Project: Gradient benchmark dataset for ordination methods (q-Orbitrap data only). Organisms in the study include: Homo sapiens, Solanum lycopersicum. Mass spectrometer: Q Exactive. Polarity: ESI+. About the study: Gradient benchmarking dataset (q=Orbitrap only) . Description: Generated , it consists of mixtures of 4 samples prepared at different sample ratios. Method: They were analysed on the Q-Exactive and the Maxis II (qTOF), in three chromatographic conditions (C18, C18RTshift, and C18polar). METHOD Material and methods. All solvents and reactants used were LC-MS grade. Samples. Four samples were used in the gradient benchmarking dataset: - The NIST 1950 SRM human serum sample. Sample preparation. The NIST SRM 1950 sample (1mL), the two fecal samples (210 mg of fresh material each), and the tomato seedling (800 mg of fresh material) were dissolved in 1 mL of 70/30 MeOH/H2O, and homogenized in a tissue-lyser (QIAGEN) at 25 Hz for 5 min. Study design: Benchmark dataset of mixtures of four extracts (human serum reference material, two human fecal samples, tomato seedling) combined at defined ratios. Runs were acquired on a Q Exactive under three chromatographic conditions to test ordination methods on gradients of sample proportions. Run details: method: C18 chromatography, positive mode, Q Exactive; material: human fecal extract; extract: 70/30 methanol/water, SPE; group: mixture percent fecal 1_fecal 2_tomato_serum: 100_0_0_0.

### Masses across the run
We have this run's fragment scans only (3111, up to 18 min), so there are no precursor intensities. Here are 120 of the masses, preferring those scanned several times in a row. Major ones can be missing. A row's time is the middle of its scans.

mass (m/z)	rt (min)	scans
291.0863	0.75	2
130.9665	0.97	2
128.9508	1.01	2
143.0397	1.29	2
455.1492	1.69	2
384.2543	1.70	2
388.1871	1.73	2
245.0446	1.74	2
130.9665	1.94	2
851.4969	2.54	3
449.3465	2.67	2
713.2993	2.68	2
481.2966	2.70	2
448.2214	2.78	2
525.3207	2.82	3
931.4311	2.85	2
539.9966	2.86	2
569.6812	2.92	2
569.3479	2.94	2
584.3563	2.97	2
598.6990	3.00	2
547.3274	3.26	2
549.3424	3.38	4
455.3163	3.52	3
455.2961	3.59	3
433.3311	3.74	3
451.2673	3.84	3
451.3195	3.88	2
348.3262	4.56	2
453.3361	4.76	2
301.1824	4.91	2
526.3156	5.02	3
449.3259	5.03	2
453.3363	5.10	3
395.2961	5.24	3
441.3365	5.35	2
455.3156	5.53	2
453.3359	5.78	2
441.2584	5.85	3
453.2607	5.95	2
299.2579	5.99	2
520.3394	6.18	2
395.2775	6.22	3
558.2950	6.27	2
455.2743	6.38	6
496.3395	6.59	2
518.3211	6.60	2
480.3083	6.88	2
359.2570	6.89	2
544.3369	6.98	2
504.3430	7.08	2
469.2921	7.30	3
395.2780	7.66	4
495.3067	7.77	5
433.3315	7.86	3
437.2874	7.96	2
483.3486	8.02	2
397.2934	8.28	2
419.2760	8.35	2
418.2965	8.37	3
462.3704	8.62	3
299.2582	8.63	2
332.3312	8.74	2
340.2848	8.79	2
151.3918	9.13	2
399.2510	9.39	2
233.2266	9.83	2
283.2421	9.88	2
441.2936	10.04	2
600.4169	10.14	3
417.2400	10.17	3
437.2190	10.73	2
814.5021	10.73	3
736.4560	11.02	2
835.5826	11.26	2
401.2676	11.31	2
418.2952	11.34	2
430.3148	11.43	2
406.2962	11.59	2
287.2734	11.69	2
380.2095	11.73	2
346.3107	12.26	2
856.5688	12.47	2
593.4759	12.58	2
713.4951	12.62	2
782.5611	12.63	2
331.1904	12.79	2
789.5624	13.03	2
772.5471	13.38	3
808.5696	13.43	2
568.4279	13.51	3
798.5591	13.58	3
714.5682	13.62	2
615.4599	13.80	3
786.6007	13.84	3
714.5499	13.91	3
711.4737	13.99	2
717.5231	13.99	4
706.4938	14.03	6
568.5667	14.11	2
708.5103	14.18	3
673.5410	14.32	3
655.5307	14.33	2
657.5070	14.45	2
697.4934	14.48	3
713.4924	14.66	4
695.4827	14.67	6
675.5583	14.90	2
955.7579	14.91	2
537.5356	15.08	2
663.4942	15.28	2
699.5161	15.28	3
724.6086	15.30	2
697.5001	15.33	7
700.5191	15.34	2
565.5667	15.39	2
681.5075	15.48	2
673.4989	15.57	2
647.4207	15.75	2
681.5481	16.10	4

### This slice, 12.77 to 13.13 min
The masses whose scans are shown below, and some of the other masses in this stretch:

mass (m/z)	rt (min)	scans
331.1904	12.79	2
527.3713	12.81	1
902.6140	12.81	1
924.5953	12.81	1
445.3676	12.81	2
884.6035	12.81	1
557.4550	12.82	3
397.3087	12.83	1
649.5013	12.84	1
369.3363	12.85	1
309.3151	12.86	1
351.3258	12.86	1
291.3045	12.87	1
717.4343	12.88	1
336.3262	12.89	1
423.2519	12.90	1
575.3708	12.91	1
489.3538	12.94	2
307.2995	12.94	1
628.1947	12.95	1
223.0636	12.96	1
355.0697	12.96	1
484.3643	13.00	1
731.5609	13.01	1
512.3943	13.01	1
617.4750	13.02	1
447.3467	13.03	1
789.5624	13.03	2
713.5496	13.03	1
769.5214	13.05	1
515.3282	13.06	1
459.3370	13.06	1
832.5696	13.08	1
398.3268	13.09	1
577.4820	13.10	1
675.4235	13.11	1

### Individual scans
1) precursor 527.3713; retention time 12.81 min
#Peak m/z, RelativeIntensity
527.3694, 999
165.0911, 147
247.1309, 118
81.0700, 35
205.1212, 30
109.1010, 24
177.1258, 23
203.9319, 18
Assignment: Fragments with one fitting formula: 165.0911 C10H13O2+, 109.1010 C8H13+, 81.0700 C6H9+.

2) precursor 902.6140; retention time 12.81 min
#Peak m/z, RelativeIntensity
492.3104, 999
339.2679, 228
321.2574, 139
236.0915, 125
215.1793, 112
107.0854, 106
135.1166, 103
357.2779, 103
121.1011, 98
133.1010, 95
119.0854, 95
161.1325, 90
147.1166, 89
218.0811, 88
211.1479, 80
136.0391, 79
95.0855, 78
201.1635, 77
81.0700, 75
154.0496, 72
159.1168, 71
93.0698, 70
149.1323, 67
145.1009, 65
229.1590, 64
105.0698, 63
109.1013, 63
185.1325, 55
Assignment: Best ion formula, uncertain: C55H84NO9+.
Peaks: 81.0700 C6H9+; 93.0698 C7H9+; 95.0855 C7H11+; 105.0698 C8H9+; 107.0854 C8H11+; 109.1013 C8H13+; 119.0854 C9H11+; 136.0391 C7H6NO2+; 145.1009 C11H13+; 147.1166 C11H15+; 149.1323 C11H17+; 154.0496 C7H8NO3+; 159.1168 C12H15+; 161.1325 C12H17+; 185.1325 C14H17+; 201.1635 C15H21+; 211.1479 C16H19+; 215.1793 C16H23+; 218.0811 C12H12NO3+; 229.1590 C16H21O+; 236.0915 C12H14NO4+; 321.2574 C24H33+; 339.2679 C24H35O+; 357.2779 C24H37O2+; 492.3104 C31H42NO4+

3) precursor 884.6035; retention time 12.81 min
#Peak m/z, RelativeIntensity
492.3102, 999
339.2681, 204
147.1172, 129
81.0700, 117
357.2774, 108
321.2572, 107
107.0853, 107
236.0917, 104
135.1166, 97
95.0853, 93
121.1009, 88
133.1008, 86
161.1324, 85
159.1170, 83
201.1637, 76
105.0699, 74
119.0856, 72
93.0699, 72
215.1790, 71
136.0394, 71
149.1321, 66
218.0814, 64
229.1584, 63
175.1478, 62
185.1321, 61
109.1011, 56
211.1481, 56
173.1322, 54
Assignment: Fragments with one fitting formula: 173.1322 C13H17+, 161.1324 C12H17+, 159.1170 C12H15+, 149.1321 C11H17+, 147.1172 C11H15+, 119.0856 C9H11+, 109.1011 C8H13+, 107.0853 C8H11+, 105.0699 C8H9+, 95.0853 C7H11+, 93.0699 C7H9+, 81.0700 C6H9+.

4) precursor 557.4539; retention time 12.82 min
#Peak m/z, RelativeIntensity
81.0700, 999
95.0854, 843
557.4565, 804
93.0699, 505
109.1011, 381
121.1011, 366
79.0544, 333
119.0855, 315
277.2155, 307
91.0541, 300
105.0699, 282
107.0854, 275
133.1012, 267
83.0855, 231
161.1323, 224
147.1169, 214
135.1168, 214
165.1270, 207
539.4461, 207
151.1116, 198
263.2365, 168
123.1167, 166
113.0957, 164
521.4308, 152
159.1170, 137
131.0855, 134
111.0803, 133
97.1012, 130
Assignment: Candidate ion formulas, none certain: C31H61N2O6+ 0.52. If right, neutral C31H60N2O6, [M+H]+. If C31H61N2O6+: assigned product ions: 521.4308 C31H57N2O4+, 277.2155 C18H29O2+, 263.2365 C18H31O+, 165.1270 C11H17O+, 161.1323 C12H17+, 159.1170 C12H15+, 151.1116 C10H15O+, 147.1169 C11H15+, 131.0855 C10H11+, 119.0855 C9H11+, 113.0957 C7H13O+, 111.0803 C7H11O+, 109.1011 C8H13+, 107.0854 C8H11+, 105.0699 C8H9+, 97.1012 C7H13+, 95.0854 C7H11+, 93.0699 C7H9+, 91.0541 C7H7+, 83.0855 C6H11+, 81.0700 C6H9+, 79.0544 C6H7+.

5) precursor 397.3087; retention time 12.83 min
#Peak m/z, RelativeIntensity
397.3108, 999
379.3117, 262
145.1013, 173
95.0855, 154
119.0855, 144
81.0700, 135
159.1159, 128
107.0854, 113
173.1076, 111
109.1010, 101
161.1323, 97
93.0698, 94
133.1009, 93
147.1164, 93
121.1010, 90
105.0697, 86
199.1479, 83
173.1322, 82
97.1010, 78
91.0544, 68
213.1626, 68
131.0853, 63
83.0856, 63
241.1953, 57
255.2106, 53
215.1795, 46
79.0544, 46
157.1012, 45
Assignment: Best ion formula, uncertain: C27H41O2+. Another ion of the same compound would help confirm this.
Peaks: 79.0544 C6H7+; 81.0700 C6H9+; 83.0856 C6H11+; 91.0544 C7H7+; 93.0698 C7H9+; 95.0855 C7H11+; 97.1010 C7H13+; 105.0697 C8H9+; 107.0854 C8H11+; 109.1010 C8H13+; 119.0855 C9H11+; 131.0853 C10H11+; 145.1013 C11H13+; 147.1164 C11H15+; 157.1012 C12H13+; 159.1159 C12H15+; 161.1323 C12H17+; 173.1322 C13H17+; 199.1479 C15H19+; 215.1795 C16H23+; 241.1953 C18H25+; 255.2106 C19H27+; 397.3108 C27H41O2+ (precursor)

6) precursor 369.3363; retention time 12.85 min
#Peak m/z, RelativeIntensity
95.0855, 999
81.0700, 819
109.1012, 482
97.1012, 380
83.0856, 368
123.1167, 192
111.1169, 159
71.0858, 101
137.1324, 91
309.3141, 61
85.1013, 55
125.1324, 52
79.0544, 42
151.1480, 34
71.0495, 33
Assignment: The ion is C23H45O3+.
Peaks: 71.0858 C5H11+; 79.0544 C6H7+; 81.0700 C6H9+; 83.0856 C6H11+; 85.1013 C6H13+; 95.0855 C7H11+; 97.1012 C7H13+; 109.1012 C8H13+; 111.1169 C8H15+; 125.1324 C9H17+; 137.1324 C10H17+; 309.3141 C21H41O+ loss of C2H4O2

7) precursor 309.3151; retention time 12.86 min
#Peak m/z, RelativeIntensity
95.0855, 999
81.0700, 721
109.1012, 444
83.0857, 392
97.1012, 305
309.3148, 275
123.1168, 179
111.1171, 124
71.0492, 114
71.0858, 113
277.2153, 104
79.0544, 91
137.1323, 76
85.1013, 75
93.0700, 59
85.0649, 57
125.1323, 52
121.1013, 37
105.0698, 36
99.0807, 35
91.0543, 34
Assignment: The ion is C21H41O+.
Peaks: 71.0492 C4H7O+; 71.0858 C5H11+; 79.0544 C6H7+; 81.0700 C6H9+; 83.0857 C6H11+; 85.0649 C5H9O+; 85.1013 C6H13+; 93.0700 C7H9+; 95.0855 C7H11+; 97.1012 C7H13+; 109.1012 C8H13+; 111.1171 C8H15+; 125.1323 C9H17+; 137.1323 C10H17+; 309.3148 C21H41O+ (precursor)

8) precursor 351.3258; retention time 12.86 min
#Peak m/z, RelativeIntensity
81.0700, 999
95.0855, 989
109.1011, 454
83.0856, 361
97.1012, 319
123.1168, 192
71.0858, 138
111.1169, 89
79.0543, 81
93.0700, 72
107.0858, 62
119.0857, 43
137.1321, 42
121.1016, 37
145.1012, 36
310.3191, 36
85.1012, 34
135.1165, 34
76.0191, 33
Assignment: The ion is C23H43O2+.
Peaks: 71.0858 C5H11+; 79.0543 C6H7+; 81.0700 C6H9+; 83.0856 C6H11+; 93.0700 C7H9+; 95.0855 C7H11+; 97.1012 C7H13+; 107.0858 C8H11+; 109.1011 C8H13+; 111.1169 C8H15+; 119.0857 C9H11+; 137.1321 C10H17+

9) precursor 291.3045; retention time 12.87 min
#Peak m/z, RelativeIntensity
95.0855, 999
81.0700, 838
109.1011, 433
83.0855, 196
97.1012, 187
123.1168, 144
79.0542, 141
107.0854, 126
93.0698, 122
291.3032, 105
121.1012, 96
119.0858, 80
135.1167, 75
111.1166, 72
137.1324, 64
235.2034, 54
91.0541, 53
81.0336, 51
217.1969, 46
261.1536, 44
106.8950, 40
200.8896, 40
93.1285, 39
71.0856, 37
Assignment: The ion is C21H39+.
Peaks: 79.0542 C6H7+; 81.0700 C6H9+; 83.0855 C6H11+; 93.0698 C7H9+; 95.0855 C7H11+; 97.1012 C7H13+; 107.0854 C8H11+; 109.1011 C8H13+; 111.1166 C8H15+; 137.1324 C10H17+; 291.3032 C21H39+ (precursor)

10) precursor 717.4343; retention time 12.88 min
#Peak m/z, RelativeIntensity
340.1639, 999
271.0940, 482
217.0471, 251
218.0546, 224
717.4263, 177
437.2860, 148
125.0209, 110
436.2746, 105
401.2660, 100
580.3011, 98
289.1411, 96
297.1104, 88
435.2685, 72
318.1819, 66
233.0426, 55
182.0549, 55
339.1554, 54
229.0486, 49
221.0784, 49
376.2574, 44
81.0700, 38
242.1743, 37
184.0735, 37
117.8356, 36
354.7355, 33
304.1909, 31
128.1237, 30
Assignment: Candidate ion formulas, none certain: C42H62NaO8+ 0.11.

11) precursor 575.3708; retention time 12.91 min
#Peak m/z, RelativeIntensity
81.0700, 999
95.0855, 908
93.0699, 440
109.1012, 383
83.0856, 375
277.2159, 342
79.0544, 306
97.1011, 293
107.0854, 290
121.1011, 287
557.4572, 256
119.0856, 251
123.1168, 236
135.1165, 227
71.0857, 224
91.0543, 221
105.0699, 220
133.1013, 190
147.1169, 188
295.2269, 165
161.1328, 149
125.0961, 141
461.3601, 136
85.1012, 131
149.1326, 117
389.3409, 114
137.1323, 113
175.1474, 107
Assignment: Fragments with one fitting formula: 161.1328 C12H17+, 149.1326 C11H17+, 147.1169 C11H15+, 137.1323 C10H17+, 125.0961 C8H13O+, 119.0856 C9H11+, 109.1012 C8H13+, 107.0854 C8H11+, 105.0699 C8H9+, 97.1011 C7H13+, 95.0855 C7H11+, 93.0699 C7H9+, 91.0543 C7H7+, 85.1012 C6H13+, 83.0856 C6H11+, 81.0700 C6H9+, 79.0544 C6H7+, 71.0857 C5H11+. Often a marker: 91.0543 (benzyl or tropylium); isomers are possible. Candidate ion formulas, none certain: C30H56O8P+ 0.46.

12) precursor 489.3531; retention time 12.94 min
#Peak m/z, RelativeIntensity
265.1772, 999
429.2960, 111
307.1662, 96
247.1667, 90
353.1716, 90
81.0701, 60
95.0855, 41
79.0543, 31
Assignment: C28H50NaO5+; most likely C28H50O5 as [M+Na]+. No structure assigned.
Chance of each structure for C28H50O5 [M+Na]+: COC(C=CCCCCCCCCCC=O)OC(C=CCCCCCCCCCC=O)OC 0.05; 11-(11-oxo-1-propoxyundec-2-enoxy)-11-propoxyundec-9-enal, CCCOC(C=CCCCCCCCC=O)OC(C=CCCCCCCCC=O)OCCC 0.05; 3-(3-hydroxytetradec-2-enoyloxy)tetradec-2-enoic acid, CCCCCCCCCCCC(O)=CC(=O)OC(=CC(=O)O)CCCCCCCCCCC 0.05; none of these 0.85
Peaks: 81.0701 C6H9+; 95.0855 C7H11+; 247.1667 C14H24NaO2+; 265.1772 C14H26NaO3+; 429.2960 C25H42NaO4+ loss of C3H8O

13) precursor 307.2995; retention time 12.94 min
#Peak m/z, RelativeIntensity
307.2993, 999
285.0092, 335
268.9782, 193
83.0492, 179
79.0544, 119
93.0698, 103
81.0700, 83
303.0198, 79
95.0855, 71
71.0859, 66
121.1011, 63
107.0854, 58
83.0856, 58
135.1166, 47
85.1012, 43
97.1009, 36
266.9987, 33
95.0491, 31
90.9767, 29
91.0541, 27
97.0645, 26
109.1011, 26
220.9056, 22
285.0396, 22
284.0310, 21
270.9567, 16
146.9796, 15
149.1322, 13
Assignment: Fragments with one fitting formula: 109.1011 C8H13+, 107.0854 C8H11+, 97.1009 C7H13+, 97.0645 C6H9O+, 95.0855 C7H11+, 95.0491 C6H7O+, 93.0698 C7H9+, 91.0541 C7H7+, 85.1012 C6H13+, 83.0856 C6H11+, 83.0492 C5H7O+, 81.0700 C6H9+, 79.0544 C6H7+, 71.0859 C5H11+.

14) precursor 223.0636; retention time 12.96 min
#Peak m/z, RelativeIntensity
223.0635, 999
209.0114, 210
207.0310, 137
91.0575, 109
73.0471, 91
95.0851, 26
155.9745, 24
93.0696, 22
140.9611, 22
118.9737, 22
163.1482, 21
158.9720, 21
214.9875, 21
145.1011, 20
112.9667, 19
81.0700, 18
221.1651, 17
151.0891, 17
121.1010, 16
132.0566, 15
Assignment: Fragments with one fitting formula: 95.0851 C7H11+, 93.0696 C7H9+, 81.0700 C6H9+.

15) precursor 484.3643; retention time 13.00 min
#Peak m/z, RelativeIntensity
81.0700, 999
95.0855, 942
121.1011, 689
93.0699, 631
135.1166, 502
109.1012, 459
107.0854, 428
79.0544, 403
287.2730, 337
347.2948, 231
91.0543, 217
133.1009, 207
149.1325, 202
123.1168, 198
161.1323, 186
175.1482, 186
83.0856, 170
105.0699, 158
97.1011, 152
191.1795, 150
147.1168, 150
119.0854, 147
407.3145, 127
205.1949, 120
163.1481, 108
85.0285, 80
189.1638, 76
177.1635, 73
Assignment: C27H50NO6+; most likely C27H46O6 as [M+NH4]+. No structure assigned.
Chance of each structure for C27H46O6 [M+NH4]+: CCCCCC=CCC=CCCCCCCCC(CC(COC(C)=O)OC(C)=O)OC(C)=O (in silico) 0.06; CC(=O)OCCC(CCCC1(C)C(C)CCC2(C)C(COC(C)=O)CCCC12)COC(C)=O (in silico) 0.03; none of these 0.91
Peaks: 79.0544 C6H7+; 81.0700 C6H9+; 83.0856 C6H11+; 85.0285 C4H5O2+; 91.0543 C7H7+; 93.0699 C7H9+; 95.0855 C7H11+; 97.1011 C7H13+; 105.0699 C8H9+; 107.0854 C8H11+; 109.1012 C8H13+; 119.0854 C9H11+; 147.1168 C11H15+; 149.1325 C11H17+; 161.1323 C12H17+; 163.1481 C12H19+; 175.1482 C13H19+; 177.1635 C13H21+; 189.1638 C14H21+; 191.1795 C14H23+; 205.1949 C15H25+; 287.2730 C21H35+; 347.2948 C23H39O2+; 407.3145 C25H43O4+ loss of C2H7NO2

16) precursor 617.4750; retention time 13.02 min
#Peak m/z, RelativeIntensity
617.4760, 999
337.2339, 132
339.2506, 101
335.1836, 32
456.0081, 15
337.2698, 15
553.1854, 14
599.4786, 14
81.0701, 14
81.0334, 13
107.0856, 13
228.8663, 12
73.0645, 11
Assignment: Best ion formula, uncertain: C36H66NaO6+.
Peaks: 73.0645 C4H9O+; 81.0334 C5H5O+; 81.0701 C6H9+; 107.0856 C8H11+; 335.1836 C17H28NaO5+; 337.2339 C18H34NaO4+; 339.2506 C18H36NaO4+; 617.4760 C36H66NaO6+ (precursor)

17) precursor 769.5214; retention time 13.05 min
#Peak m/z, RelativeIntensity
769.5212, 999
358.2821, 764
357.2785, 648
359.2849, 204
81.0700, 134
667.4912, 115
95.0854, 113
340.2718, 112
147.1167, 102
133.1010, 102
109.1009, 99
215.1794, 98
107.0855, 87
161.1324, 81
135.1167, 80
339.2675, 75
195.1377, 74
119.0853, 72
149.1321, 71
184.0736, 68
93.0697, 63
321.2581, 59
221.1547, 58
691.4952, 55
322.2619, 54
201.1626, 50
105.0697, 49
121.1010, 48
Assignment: Fragments with one fitting formula: 161.1324 C12H17+, 149.1321 C11H17+, 147.1167 C11H15+, 119.0853 C9H11+, 109.1009 C8H13+, 107.0855 C8H11+, 105.0697 C8H9+, 95.0854 C7H11+, 93.0697 C7H9+, 81.0700 C6H9+.

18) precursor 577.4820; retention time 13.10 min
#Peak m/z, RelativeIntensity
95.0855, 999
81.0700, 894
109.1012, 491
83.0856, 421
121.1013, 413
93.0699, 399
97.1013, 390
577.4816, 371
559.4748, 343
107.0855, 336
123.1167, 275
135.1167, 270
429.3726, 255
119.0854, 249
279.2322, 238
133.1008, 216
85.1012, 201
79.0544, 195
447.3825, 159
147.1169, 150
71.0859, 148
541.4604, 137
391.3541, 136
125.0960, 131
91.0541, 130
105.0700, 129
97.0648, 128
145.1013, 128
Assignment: Best ion formula, uncertain: C36H65O5+.
Peaks: 71.0859 C5H11+; 79.0544 C6H7+; 81.0700 C6H9+; 83.0856 C6H11+; 85.1012 C6H13+; 91.0541 C7H7+; 93.0699 C7H9+; 95.0855 C7H11+; 97.0648 C6H9O+; 97.1013 C7H13+; 105.0700 C8H9+; 107.0855 C8H11+; 109.1012 C8H13+; 119.0854 C9H11+; 125.0960 C8H13O+; 145.1013 C11H13+; 147.1169 C11H15+; 279.2322 C18H31O2+; 429.3726 C29H49O2+; 447.3825 C29H51O3+; 541.4604 C36H61O3+ loss of 2 H2O; 577.4816 C36H65O5+ (precursor)

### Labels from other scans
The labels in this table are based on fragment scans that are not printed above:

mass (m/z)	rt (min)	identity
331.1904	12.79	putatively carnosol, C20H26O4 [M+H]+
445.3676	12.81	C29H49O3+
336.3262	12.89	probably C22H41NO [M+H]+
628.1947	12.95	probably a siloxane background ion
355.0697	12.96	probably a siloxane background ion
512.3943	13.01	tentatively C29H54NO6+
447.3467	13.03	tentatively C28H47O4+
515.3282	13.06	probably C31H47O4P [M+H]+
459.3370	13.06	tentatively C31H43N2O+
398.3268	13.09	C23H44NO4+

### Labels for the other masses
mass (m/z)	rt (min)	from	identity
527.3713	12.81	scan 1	not assigned
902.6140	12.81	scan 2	tentatively C55H84NO9+
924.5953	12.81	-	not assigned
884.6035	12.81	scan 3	not assigned
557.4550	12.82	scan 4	not assigned
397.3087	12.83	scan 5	tentatively C27H41O2+
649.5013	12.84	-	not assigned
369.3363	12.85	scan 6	C23H45O3+
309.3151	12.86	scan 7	C21H41O+
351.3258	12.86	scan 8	C23H43O2+
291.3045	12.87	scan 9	C21H39+
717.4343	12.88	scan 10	not assigned
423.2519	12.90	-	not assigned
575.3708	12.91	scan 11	not assigned
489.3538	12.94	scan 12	probably C28H50O5 [M+Na]+
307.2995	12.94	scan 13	not assigned
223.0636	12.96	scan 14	not assigned
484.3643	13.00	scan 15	probably C27H46O6 [M+NH4]+
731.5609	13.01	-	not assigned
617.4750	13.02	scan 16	tentatively C36H66NaO6+
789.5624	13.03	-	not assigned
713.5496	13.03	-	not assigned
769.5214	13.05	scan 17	not assigned
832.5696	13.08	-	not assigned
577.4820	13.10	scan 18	tentatively C36H65O5+
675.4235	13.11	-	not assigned